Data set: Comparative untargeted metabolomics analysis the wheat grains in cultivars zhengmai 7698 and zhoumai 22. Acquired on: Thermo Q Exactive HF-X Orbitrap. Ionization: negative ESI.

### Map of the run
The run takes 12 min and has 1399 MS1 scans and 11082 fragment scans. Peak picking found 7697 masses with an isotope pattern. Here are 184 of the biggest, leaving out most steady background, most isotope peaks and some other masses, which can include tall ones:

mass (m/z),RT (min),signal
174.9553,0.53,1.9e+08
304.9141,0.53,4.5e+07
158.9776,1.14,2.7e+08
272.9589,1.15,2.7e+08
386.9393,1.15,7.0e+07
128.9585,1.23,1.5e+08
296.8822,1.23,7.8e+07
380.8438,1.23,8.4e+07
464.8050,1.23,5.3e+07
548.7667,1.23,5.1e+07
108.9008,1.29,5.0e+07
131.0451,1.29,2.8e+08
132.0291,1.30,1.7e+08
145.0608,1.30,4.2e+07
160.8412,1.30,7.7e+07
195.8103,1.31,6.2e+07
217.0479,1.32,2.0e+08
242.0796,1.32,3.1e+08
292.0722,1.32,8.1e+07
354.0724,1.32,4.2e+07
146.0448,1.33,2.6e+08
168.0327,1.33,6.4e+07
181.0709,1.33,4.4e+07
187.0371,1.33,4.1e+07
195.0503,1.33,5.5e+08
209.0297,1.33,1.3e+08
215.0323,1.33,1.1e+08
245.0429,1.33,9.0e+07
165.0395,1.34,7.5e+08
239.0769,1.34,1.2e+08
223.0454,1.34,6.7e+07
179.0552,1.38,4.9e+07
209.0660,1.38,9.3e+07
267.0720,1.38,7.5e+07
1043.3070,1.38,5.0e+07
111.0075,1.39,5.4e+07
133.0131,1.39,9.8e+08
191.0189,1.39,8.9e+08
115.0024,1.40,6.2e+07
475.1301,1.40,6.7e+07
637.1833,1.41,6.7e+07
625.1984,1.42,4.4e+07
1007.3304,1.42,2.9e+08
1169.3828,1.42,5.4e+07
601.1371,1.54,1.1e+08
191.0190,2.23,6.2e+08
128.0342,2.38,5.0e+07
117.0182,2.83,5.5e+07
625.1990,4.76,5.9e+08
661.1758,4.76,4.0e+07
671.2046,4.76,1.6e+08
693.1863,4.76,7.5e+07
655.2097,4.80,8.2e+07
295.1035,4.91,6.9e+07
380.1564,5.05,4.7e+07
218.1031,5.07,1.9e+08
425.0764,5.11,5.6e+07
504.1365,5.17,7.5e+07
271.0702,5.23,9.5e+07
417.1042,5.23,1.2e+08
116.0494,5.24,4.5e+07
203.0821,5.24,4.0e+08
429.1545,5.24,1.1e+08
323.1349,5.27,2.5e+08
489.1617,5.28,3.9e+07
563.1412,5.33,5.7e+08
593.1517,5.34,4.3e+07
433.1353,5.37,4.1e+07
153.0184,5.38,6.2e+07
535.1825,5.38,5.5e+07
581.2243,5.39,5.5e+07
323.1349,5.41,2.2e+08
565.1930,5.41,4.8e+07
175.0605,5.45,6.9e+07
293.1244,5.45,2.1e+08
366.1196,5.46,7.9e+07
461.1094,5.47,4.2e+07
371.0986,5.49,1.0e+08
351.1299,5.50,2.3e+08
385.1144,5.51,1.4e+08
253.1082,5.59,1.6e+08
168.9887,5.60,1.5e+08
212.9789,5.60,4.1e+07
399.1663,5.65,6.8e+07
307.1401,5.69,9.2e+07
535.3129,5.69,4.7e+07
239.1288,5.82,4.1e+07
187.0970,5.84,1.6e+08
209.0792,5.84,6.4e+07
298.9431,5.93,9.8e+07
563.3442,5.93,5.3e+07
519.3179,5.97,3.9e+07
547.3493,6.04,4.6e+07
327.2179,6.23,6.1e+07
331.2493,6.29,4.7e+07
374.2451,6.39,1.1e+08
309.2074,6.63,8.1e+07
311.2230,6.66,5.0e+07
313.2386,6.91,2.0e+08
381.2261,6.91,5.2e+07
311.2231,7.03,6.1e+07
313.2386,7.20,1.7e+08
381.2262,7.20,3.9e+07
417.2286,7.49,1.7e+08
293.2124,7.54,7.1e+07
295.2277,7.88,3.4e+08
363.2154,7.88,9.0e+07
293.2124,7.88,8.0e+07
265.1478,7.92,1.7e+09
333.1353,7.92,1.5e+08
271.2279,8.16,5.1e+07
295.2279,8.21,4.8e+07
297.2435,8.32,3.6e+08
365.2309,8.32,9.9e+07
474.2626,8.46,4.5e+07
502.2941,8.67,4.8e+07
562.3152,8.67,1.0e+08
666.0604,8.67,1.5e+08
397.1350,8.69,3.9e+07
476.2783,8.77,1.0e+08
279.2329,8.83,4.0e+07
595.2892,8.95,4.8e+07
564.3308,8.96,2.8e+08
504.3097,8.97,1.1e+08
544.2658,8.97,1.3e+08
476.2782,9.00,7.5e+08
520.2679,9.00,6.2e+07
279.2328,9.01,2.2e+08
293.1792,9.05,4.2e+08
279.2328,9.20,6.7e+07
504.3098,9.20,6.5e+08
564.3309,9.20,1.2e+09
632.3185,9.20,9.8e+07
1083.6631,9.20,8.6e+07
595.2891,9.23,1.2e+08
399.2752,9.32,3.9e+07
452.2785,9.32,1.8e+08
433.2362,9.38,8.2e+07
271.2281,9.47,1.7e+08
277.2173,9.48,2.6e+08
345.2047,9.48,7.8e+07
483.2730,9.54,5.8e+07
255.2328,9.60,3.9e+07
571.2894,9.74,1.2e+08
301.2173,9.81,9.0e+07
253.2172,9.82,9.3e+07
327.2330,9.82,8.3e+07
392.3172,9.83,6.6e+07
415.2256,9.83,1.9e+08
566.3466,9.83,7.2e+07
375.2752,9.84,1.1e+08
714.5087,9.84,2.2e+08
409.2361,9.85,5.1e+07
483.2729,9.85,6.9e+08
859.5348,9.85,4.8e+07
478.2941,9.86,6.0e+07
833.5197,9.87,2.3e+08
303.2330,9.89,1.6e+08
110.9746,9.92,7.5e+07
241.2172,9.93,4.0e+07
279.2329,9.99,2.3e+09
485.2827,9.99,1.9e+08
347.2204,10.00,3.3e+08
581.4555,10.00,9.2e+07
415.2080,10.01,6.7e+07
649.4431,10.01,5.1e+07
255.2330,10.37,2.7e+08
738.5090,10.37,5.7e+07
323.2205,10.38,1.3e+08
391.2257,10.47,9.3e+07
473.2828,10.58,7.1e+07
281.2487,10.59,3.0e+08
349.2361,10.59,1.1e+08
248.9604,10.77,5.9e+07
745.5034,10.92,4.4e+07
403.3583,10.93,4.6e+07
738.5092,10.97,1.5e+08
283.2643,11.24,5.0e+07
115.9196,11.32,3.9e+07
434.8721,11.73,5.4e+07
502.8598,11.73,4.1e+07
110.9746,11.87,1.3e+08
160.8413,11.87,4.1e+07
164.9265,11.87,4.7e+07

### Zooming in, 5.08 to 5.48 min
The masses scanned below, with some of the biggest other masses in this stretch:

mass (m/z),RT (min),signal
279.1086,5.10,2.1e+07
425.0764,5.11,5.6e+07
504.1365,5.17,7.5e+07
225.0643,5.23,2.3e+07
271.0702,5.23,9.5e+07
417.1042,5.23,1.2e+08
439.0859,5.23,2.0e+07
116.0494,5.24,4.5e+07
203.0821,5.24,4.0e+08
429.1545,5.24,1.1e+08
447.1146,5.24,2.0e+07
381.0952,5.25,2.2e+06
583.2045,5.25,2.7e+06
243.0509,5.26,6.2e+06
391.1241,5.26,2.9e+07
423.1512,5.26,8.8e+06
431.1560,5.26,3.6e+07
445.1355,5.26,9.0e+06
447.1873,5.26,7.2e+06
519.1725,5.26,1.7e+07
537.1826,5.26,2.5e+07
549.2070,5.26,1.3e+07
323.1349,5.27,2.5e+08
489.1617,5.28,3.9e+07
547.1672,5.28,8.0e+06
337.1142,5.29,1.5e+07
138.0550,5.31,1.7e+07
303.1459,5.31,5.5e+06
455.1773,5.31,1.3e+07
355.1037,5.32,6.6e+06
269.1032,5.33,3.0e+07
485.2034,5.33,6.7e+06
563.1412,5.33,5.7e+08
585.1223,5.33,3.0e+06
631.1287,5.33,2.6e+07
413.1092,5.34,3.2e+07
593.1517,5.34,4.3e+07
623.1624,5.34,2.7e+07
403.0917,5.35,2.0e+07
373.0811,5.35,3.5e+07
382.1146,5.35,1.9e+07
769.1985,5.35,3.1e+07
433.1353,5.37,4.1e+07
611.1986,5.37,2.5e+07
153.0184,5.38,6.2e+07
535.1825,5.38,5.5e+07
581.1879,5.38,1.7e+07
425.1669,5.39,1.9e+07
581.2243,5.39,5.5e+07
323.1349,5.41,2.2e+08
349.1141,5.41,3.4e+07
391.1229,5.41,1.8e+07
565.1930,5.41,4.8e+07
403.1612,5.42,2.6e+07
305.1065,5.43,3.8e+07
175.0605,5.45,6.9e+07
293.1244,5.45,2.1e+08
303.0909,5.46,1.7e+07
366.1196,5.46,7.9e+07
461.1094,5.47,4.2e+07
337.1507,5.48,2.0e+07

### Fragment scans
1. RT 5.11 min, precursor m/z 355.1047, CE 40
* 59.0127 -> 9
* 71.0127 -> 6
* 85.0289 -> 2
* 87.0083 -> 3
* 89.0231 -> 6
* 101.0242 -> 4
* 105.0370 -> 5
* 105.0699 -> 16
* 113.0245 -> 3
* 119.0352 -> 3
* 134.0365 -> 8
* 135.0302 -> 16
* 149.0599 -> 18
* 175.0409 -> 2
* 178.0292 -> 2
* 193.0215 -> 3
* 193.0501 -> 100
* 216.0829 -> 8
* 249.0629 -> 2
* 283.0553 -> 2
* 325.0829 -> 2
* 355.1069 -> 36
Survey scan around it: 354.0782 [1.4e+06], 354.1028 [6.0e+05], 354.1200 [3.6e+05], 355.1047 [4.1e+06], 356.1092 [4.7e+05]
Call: Ion formula probably C16H19O9-. (p = 0.67).
Peak assignments: m/z 59.0127 C2H3O2- | m/z 71.0127 C3H3O2- | m/z 89.0231 C3H5O3- | m/z 105.0699 C8H9- | m/z 149.0599 C9H9O2- | m/z 193.0501 C10H9O4-
Structure candidates for C16H20O9 [M-H]-, most likely first: 1-O-2'-Hydroxy-4'-methoxycinnamoyl-b-glucose, COc1ccc(C=CC(=O)OC2OC(CO)C(O)C(O)C2O)c(O)c1 (0.04) | Feruloyl Hexoside, COc1cc(C=CC(=O)OC2OC(CO)C(O)C(O)C2O)ccc1O (0.03) | COc1ccc(C=CC(=O)O)c(OC2OC(CO)C(O)C(O)C2O)c1 (0.03) | not listed (0.90)

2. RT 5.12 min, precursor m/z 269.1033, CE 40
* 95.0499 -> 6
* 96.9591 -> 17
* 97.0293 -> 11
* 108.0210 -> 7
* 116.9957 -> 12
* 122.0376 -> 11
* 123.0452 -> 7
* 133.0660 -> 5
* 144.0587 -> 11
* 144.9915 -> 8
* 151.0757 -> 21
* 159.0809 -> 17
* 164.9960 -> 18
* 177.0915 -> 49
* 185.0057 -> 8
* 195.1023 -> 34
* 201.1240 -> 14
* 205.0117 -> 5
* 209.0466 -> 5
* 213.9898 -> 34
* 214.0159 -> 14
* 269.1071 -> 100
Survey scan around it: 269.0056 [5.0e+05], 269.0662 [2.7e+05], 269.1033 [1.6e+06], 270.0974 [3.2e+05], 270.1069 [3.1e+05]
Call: Mass differences fit C2H2O3 to 195.1023, C6H10O4 to 123.0452.

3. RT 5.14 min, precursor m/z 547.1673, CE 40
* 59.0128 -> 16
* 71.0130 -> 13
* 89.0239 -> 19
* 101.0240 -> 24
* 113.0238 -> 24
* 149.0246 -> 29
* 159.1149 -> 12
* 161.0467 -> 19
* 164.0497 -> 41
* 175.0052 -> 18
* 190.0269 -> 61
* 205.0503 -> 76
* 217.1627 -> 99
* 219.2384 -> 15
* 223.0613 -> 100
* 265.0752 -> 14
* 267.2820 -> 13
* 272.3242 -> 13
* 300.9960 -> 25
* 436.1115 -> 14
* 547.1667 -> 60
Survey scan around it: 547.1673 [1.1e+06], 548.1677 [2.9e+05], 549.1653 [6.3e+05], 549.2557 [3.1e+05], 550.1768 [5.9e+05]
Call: The ion is C23H31O15-. This scan alone may not settle the call.

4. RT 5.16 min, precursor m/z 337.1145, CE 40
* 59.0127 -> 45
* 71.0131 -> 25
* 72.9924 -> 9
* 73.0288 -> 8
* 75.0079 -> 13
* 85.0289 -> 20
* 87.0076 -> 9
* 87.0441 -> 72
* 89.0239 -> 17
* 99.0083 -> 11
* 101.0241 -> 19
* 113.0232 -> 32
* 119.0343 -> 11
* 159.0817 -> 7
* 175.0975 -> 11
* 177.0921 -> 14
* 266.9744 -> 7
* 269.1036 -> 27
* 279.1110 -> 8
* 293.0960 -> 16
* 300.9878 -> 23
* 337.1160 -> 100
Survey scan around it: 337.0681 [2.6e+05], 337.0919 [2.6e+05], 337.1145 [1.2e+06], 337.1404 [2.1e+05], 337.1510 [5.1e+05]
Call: Unassigned. The spectrum may be mixed.

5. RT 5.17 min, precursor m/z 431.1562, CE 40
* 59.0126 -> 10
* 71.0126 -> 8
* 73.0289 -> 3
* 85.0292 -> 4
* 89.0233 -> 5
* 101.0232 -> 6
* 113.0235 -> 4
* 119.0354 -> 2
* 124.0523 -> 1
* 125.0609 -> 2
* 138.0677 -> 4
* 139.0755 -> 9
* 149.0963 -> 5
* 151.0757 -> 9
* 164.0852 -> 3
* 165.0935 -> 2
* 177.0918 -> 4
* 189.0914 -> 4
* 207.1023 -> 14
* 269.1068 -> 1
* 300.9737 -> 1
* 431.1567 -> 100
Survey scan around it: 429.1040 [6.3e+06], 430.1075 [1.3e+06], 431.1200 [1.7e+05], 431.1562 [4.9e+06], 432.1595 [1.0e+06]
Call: Unknown.

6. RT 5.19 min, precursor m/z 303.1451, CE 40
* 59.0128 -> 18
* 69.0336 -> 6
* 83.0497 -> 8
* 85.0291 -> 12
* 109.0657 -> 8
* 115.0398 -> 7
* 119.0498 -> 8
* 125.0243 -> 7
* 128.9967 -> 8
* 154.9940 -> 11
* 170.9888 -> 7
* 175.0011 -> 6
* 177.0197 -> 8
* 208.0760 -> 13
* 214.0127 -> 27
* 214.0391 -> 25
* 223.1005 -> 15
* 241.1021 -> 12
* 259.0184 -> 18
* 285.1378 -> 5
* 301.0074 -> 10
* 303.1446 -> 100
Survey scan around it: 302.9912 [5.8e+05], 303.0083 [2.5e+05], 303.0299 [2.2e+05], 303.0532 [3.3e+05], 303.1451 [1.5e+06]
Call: Ion formula probably C14H23O7-. The spectrum may be mixed.

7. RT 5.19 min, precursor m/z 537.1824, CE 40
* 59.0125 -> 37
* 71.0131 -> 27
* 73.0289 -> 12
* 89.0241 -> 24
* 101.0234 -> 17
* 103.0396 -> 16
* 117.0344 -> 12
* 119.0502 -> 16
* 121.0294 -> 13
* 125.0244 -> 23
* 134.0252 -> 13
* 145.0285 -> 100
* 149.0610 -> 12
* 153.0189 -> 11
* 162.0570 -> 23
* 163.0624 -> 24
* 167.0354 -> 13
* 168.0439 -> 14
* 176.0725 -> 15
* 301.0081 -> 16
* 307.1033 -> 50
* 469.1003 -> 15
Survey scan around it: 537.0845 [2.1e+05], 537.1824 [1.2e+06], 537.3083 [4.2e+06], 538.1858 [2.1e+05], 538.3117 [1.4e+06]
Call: Tentatively COc1cc(OC2OC(COC3OC(C)C(O)C(O)C3O)C(O)C(O)C2O)cc(OC)c1OC or a related isomer (C21H32O13, [M+HCOO]-). (p = 0.51) Likely class: Organooxygen compounds. The spectrum may be mixed.
Peak assignments: m/z 59.0125 C2H3O2- | m/z 71.0131 C3H3O2- | m/z 73.0289 C3H5O2- | m/z 89.0241 C3H5O3- | m/z 101.0234 C4H5O3- | m/z 103.0396 C4H7O3- | m/z 117.0344 C8H5O- | m/z 119.0502 C8H7O- | m/z 121.0294 C7H5O2- | m/z 125.0244 C6H5O3- | m/z 145.0285 C9H5O2- | m/z 153.0189 C7H5O4-

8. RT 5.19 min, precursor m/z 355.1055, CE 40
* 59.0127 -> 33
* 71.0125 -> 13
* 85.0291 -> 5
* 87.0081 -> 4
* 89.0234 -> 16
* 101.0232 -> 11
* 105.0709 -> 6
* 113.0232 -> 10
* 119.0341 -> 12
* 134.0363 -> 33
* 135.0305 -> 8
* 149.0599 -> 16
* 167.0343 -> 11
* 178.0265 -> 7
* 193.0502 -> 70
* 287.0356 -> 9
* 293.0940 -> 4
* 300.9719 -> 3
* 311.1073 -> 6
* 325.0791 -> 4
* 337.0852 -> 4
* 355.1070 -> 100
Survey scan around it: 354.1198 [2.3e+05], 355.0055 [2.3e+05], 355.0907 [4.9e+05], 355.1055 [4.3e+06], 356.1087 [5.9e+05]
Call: Candidate ion formulas, none certain: C17H15N4O5-, score 0.16. Mass differences fit C6H10O5 to 193.0502.

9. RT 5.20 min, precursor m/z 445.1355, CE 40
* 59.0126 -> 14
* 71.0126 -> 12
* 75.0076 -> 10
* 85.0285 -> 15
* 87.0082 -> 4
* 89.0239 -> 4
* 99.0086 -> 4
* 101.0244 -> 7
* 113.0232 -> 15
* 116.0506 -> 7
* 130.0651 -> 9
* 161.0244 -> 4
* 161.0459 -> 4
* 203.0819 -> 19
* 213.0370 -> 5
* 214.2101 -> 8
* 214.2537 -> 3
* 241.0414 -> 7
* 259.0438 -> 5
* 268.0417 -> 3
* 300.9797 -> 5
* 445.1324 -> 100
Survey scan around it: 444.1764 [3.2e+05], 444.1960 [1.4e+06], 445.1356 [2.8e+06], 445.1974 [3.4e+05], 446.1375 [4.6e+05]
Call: Ion formula probably C19H25O12-. This scan alone may not settle the call. (p = 0.86).
Peak assignments: m/z 59.0126 C2H3O2- | m/z 71.0126 C3H3O2- | m/z 75.0076 C2H3O3- | m/z 85.0285 C4H5O2- | m/z 87.0082 C3H3O3- | m/z 89.0239 C3H5O3- | m/z 99.0086 C4H3O3- | m/z 101.0244 C4H5O3- | m/z 113.0232 C5H5O3- | m/z 161.0244 C9H5O3- | m/z 259.0438 C10H11O8- | m/z 445.1324 C19H25O12- precursor

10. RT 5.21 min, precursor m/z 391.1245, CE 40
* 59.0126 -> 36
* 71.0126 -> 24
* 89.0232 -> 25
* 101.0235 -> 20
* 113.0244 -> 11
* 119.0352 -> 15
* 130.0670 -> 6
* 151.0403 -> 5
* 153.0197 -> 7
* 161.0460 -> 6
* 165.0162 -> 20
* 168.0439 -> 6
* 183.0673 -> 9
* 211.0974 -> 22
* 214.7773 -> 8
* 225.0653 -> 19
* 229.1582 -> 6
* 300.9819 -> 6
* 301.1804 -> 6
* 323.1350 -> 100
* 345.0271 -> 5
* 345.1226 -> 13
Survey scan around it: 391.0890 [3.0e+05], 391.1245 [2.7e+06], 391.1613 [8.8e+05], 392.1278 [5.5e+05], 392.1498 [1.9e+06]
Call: The ion is C16H23O11-.

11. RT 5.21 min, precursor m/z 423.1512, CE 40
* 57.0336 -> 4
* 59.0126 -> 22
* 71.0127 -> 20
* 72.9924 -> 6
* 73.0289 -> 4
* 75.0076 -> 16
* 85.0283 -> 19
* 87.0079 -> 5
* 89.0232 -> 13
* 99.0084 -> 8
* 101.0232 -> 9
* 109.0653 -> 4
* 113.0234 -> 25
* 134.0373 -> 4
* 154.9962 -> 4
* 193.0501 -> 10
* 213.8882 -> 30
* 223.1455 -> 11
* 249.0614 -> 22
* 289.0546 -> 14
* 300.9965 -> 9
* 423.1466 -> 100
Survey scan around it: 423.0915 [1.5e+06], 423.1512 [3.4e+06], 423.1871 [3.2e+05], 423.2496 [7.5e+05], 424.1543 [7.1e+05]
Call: The ion is C17H27O12-. This scan alone may not settle the call. (p = 0.97).
Peak assignments: m/z 57.0336 C3H5O- | m/z 59.0126 C2H3O2- | m/z 71.0127 C3H3O2- | m/z 72.9924 C2HO3- | m/z 73.0289 C3H5O2- | m/z 75.0076 C2H3O3- | m/z 85.0283 C4H5O2- | m/z 87.0079 C3H3O3- | m/z 89.0232 C3H5O3- | m/z 99.0084 C4H3O3- | m/z 101.0232 C4H5O3- | m/z 109.0653 C7H9O- | m/z 113.0234 C5H5O3- | m/z 134.0373 C8H6O2-• | m/z 193.0501 C10H9O4- | m/z 289.0546 C11H13O9- | m/z 423.1466 C17H27O12- precursor

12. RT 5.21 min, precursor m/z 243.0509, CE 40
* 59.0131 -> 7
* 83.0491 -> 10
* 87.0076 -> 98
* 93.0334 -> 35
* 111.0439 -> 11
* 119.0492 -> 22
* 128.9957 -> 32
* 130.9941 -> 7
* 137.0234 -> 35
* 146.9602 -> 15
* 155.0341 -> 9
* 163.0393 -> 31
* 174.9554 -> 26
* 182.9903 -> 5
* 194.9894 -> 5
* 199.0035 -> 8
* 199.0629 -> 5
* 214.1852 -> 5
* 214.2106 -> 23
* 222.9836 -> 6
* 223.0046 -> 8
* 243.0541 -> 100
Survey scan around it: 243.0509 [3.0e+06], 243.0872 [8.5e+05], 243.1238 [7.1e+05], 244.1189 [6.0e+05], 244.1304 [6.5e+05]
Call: No annotation. The spectrum may be mixed.

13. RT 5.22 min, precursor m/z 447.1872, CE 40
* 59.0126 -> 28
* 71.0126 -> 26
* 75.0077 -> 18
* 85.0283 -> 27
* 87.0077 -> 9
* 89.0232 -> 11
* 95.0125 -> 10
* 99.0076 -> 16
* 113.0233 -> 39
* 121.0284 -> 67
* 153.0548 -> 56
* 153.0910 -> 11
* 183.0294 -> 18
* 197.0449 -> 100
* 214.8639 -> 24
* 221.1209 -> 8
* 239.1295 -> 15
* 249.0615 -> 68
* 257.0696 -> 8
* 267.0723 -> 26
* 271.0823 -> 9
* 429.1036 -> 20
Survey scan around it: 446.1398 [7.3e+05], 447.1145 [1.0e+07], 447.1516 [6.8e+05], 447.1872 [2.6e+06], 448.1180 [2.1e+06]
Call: Ion formula probably C20H31O11-. (p = 0.75) The spectrum may be mixed.
Peak assignments: m/z 59.0126 C2H3O2- | m/z 71.0126 C3H3O2- | m/z 75.0077 C2H3O3- | m/z 85.0283 C4H5O2- | m/z 87.0077 C3H3O3- | m/z 89.0232 C3H5O3- | m/z 95.0125 C5H3O2- | m/z 99.0076 C4H3O3- | m/z 113.0233 C5H5O3- | m/z 121.0284 C7H5O2- | m/z 153.0548 C8H9O3- | m/z 153.0910 C9H13O2- | m/z 183.0294 C8H7O5- | m/z 197.0449 C9H9O5-

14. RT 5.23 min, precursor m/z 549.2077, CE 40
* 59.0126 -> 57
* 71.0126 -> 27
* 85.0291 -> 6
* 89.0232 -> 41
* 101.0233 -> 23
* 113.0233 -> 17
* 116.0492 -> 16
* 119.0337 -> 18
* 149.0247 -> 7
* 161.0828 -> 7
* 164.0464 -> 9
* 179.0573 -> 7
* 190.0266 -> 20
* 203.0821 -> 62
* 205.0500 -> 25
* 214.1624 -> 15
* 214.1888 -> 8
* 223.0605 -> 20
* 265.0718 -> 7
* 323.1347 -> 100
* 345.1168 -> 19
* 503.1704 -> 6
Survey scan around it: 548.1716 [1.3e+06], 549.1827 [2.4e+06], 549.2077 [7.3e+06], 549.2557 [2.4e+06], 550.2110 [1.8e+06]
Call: No annotation.

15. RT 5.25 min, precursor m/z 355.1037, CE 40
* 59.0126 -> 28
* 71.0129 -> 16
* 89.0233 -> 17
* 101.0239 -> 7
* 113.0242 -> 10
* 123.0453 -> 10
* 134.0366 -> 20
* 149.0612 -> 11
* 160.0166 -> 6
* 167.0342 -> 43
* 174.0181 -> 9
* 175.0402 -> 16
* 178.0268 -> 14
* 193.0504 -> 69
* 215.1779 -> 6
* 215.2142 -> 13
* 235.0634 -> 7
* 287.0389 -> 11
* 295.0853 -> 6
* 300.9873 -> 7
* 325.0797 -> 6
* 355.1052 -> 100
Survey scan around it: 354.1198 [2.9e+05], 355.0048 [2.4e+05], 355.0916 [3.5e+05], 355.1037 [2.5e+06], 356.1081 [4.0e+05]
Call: Mass differences fit C5H8 to 287.0389, C6H10O5 to 193.0504, C6H12O6 to 175.0402.

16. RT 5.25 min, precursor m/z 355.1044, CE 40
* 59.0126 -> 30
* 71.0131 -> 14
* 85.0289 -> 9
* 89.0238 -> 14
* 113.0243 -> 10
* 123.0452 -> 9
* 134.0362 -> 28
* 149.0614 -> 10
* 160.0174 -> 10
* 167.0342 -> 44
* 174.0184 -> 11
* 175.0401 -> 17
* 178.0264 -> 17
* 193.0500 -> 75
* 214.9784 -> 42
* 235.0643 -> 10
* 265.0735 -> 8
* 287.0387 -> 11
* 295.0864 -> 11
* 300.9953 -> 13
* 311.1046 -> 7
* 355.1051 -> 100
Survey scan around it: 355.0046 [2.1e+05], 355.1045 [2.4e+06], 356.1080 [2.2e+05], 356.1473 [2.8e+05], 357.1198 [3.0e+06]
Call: Mass differences fit C6H10O5 to 193.0500, C6H12O6 to 175.0401.

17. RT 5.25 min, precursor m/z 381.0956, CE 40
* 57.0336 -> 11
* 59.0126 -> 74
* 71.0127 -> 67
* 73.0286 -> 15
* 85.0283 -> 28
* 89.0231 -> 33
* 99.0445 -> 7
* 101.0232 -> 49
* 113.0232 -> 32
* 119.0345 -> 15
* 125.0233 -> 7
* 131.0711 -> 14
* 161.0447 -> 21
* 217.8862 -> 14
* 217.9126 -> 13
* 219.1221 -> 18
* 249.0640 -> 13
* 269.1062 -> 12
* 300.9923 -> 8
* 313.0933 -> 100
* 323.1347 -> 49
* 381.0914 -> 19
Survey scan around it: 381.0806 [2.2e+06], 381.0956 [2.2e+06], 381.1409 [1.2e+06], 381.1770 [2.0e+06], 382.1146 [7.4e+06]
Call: No confident match or formula. The spectrum may be mixed.

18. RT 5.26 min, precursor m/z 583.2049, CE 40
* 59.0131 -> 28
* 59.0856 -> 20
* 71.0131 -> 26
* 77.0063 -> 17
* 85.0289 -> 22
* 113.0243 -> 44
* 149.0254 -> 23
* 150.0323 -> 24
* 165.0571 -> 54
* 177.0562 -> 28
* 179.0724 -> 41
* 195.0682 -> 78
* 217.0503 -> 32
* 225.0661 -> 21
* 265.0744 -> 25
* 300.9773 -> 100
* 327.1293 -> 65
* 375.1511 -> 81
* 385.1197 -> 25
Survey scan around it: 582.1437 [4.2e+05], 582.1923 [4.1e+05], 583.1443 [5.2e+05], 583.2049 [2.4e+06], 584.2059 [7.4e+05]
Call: The ion is C27H35O14-. This scan alone may not settle the call.

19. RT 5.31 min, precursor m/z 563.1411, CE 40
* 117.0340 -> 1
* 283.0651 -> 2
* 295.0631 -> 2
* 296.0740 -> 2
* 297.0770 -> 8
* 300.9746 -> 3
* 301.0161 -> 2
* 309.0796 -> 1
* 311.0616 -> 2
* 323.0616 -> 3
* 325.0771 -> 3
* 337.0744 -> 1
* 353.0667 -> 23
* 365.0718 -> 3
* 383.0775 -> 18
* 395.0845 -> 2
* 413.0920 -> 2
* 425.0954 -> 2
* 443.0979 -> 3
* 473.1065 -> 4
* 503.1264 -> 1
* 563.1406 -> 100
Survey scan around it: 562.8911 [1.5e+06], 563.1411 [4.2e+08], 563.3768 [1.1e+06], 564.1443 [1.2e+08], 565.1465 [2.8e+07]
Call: The ion is C26H27O14-. Another ion of the same compound would help confirm this.

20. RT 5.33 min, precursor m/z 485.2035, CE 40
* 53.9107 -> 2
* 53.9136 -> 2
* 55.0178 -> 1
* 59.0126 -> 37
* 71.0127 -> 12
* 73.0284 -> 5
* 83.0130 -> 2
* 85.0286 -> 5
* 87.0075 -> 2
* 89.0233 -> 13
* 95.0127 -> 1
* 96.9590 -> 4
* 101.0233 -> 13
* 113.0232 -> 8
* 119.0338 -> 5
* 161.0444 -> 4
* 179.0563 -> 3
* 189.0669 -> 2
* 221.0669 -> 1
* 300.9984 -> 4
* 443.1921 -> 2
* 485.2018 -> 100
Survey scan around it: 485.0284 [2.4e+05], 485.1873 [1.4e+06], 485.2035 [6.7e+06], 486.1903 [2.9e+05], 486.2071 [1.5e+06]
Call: Likely formula C23H34O11 ([M-H]-, ion C23H33O11-). (p = 0.75).
Peak assignments: m/z 59.0126 C2H3O2- | m/z 71.0127 C3H3O2- | m/z 73.0284 C3H5O2- | m/z 83.0130 C4H3O2- | m/z 85.0286 C4H5O2- | m/z 87.0075 C3H3O3- | m/z 89.0233 C3H5O3- | m/z 101.0233 C4H5O3- | m/z 113.0232 C5H5O3- | m/z 119.0338 C4H7O4- | m/z 161.0444 C6H9O5- | m/z 485.2018 C23H33O11- precursor

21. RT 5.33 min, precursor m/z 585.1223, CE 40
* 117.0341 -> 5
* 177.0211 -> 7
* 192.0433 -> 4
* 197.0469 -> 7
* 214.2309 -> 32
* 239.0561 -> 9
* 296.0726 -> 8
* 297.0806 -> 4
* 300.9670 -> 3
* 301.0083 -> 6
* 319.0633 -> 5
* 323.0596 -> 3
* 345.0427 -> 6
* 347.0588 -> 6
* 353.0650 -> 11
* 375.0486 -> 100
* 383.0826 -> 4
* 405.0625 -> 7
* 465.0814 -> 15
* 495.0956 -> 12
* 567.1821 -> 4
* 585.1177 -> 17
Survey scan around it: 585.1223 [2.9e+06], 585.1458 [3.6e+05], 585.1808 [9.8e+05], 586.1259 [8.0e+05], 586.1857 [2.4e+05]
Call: The ion is C26H26NaO14-. Another ion of the same compound would help confirm this.

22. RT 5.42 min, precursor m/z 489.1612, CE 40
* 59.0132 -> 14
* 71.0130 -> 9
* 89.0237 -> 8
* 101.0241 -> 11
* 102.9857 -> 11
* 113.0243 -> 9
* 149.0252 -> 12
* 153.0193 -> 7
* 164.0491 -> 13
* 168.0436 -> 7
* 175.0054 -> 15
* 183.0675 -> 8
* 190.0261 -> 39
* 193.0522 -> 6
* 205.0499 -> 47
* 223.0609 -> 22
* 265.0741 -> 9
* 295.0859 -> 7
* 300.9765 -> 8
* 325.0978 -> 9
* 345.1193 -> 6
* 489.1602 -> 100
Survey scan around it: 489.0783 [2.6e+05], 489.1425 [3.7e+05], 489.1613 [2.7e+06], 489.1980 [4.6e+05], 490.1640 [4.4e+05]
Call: Ion formula probably C21H29O13-. This scan alone may not settle the call. (p = 0.76).
Peak assignments: m/z 59.0132 C2H3O2- | m/z 71.0130 C3H3O2- | m/z 89.0237 C3H5O3- | m/z 101.0241 C4H5O3- | m/z 113.0243 C5H5O3- | m/z 153.0193 C7H5O4- | m/z 190.0261 C10H6O4-• | m/z 205.0499 C11H9O4- | m/z 223.0609 C11H11O5- | m/z 489.1602 C21H29O13- precursor

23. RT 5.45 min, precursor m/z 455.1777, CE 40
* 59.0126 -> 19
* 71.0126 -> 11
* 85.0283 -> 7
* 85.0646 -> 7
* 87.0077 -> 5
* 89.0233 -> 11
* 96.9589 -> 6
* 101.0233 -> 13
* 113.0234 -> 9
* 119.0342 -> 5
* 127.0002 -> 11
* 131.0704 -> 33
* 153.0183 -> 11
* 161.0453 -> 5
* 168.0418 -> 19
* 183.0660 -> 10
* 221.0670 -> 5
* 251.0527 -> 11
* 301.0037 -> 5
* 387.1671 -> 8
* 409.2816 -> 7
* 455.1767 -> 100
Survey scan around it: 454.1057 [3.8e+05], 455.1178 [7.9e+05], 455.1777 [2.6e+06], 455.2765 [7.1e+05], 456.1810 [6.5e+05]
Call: The ion is C18H31O13-. (p = 0.97).
Peak assignments: m/z 59.0126 C2H3O2- | m/z 71.0126 C3H3O2- | m/z 85.0283 C4H5O2- | m/z 85.0646 C5H9O- | m/z 87.0077 C3H3O3- | m/z 89.0233 C3H5O3- | m/z 101.0233 C4H5O3- | m/z 113.0234 C5H5O3- | m/z 119.0342 C4H7O4- | m/z 131.0704 C6H11O3- | m/z 153.0183 C7H5O4- | m/z 161.0453 C6H9O5- | m/z 168.0418 C8H8O4-• | m/z 183.0660 C9H11O4- | m/z 455.1767 C18H31O13- precursor

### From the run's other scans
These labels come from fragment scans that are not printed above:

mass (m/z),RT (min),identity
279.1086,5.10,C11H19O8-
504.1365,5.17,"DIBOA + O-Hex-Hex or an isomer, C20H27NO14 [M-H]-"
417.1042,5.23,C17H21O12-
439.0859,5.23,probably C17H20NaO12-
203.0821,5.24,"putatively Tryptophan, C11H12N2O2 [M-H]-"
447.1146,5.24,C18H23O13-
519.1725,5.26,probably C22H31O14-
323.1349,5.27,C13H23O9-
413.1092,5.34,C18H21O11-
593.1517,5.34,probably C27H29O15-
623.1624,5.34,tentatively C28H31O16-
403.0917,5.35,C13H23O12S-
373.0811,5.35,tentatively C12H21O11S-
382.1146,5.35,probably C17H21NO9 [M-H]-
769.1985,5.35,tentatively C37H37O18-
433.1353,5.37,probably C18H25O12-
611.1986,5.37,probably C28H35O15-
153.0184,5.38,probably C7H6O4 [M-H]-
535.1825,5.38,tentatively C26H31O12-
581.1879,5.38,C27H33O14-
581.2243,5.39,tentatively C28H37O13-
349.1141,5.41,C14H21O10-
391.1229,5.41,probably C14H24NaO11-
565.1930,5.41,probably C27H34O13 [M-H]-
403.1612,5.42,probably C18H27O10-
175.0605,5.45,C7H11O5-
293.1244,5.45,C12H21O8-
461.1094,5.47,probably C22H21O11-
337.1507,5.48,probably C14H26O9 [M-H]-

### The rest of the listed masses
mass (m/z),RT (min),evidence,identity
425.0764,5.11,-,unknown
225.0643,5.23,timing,probably [M+Na-2H]- of the molecule that gives 203.0821 (putatively Tryptophan)
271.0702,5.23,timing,probably [M-H+HCOONa]- of the molecule that gives 203.0821 (putatively Tryptophan)
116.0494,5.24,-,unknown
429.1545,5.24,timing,probably [2M+Na-2H]- of the molecule that gives 203.0821 (putatively Tryptophan)
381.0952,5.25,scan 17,unknown
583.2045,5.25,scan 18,probably C27H35O14-
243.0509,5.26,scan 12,unknown
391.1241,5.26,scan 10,probably C16H23O11-
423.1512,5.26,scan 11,probably C17H27O12-
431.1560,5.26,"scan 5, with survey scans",probably an isotope peak of 429.1545
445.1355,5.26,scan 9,tentatively C19H25O12-
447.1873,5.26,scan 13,tentatively C20H31O11- (the spectrum may be mixed)
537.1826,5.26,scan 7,"tentatively COc1cc(OC2OC(COC3OC(C)C(O)C(O)C3O)C(O)C(O)C2O)cc(OC)c1OC or an isomer, C21H32O13 [M+HCOO]- (the spectrum may be mixed)"
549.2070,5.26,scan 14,unknown
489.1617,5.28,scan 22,tentatively C21H29O13-
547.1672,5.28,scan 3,probably C23H31O15-
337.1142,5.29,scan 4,unknown
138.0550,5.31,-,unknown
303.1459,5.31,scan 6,tentatively C14H23O7- (the spectrum may be mixed)
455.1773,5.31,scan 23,C18H31O13-
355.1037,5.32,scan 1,tentatively C16H19O9-
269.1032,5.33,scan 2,unknown
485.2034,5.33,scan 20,probably C23H34O11 [M-H]-
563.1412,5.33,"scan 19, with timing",probably [M-H]- of the molecule that gives 623.1624 (tentatively C26H28O14)
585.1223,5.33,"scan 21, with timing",probably [M+Na-2H]- of the molecule that gives 623.1624 (tentatively C26H28O14)
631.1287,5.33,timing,probably [M-H+HCOONa]- of the molecule that gives 623.1624 (tentatively C26H28O14)
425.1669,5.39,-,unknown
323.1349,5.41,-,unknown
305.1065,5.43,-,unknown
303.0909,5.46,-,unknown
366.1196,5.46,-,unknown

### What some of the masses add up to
- At 5.24 min, 4 masses probably come from one molecule, putatively Tryptophan (C11H12N2O2): 203.0821 [M-H]-, 225.0643 [M+Na-2H]-, 271.0702 [M-H+HCOONa]- and 429.1545 [2M+Na-2H]-.
- At 5.34 min, 4 masses probably come from one molecule, C26H28O14: 623.1624 [M+CH3COO]-, 563.1412 [M-H]-, 585.1223 [M+Na-2H]- and 631.1287 [M-H+HCOONa]-.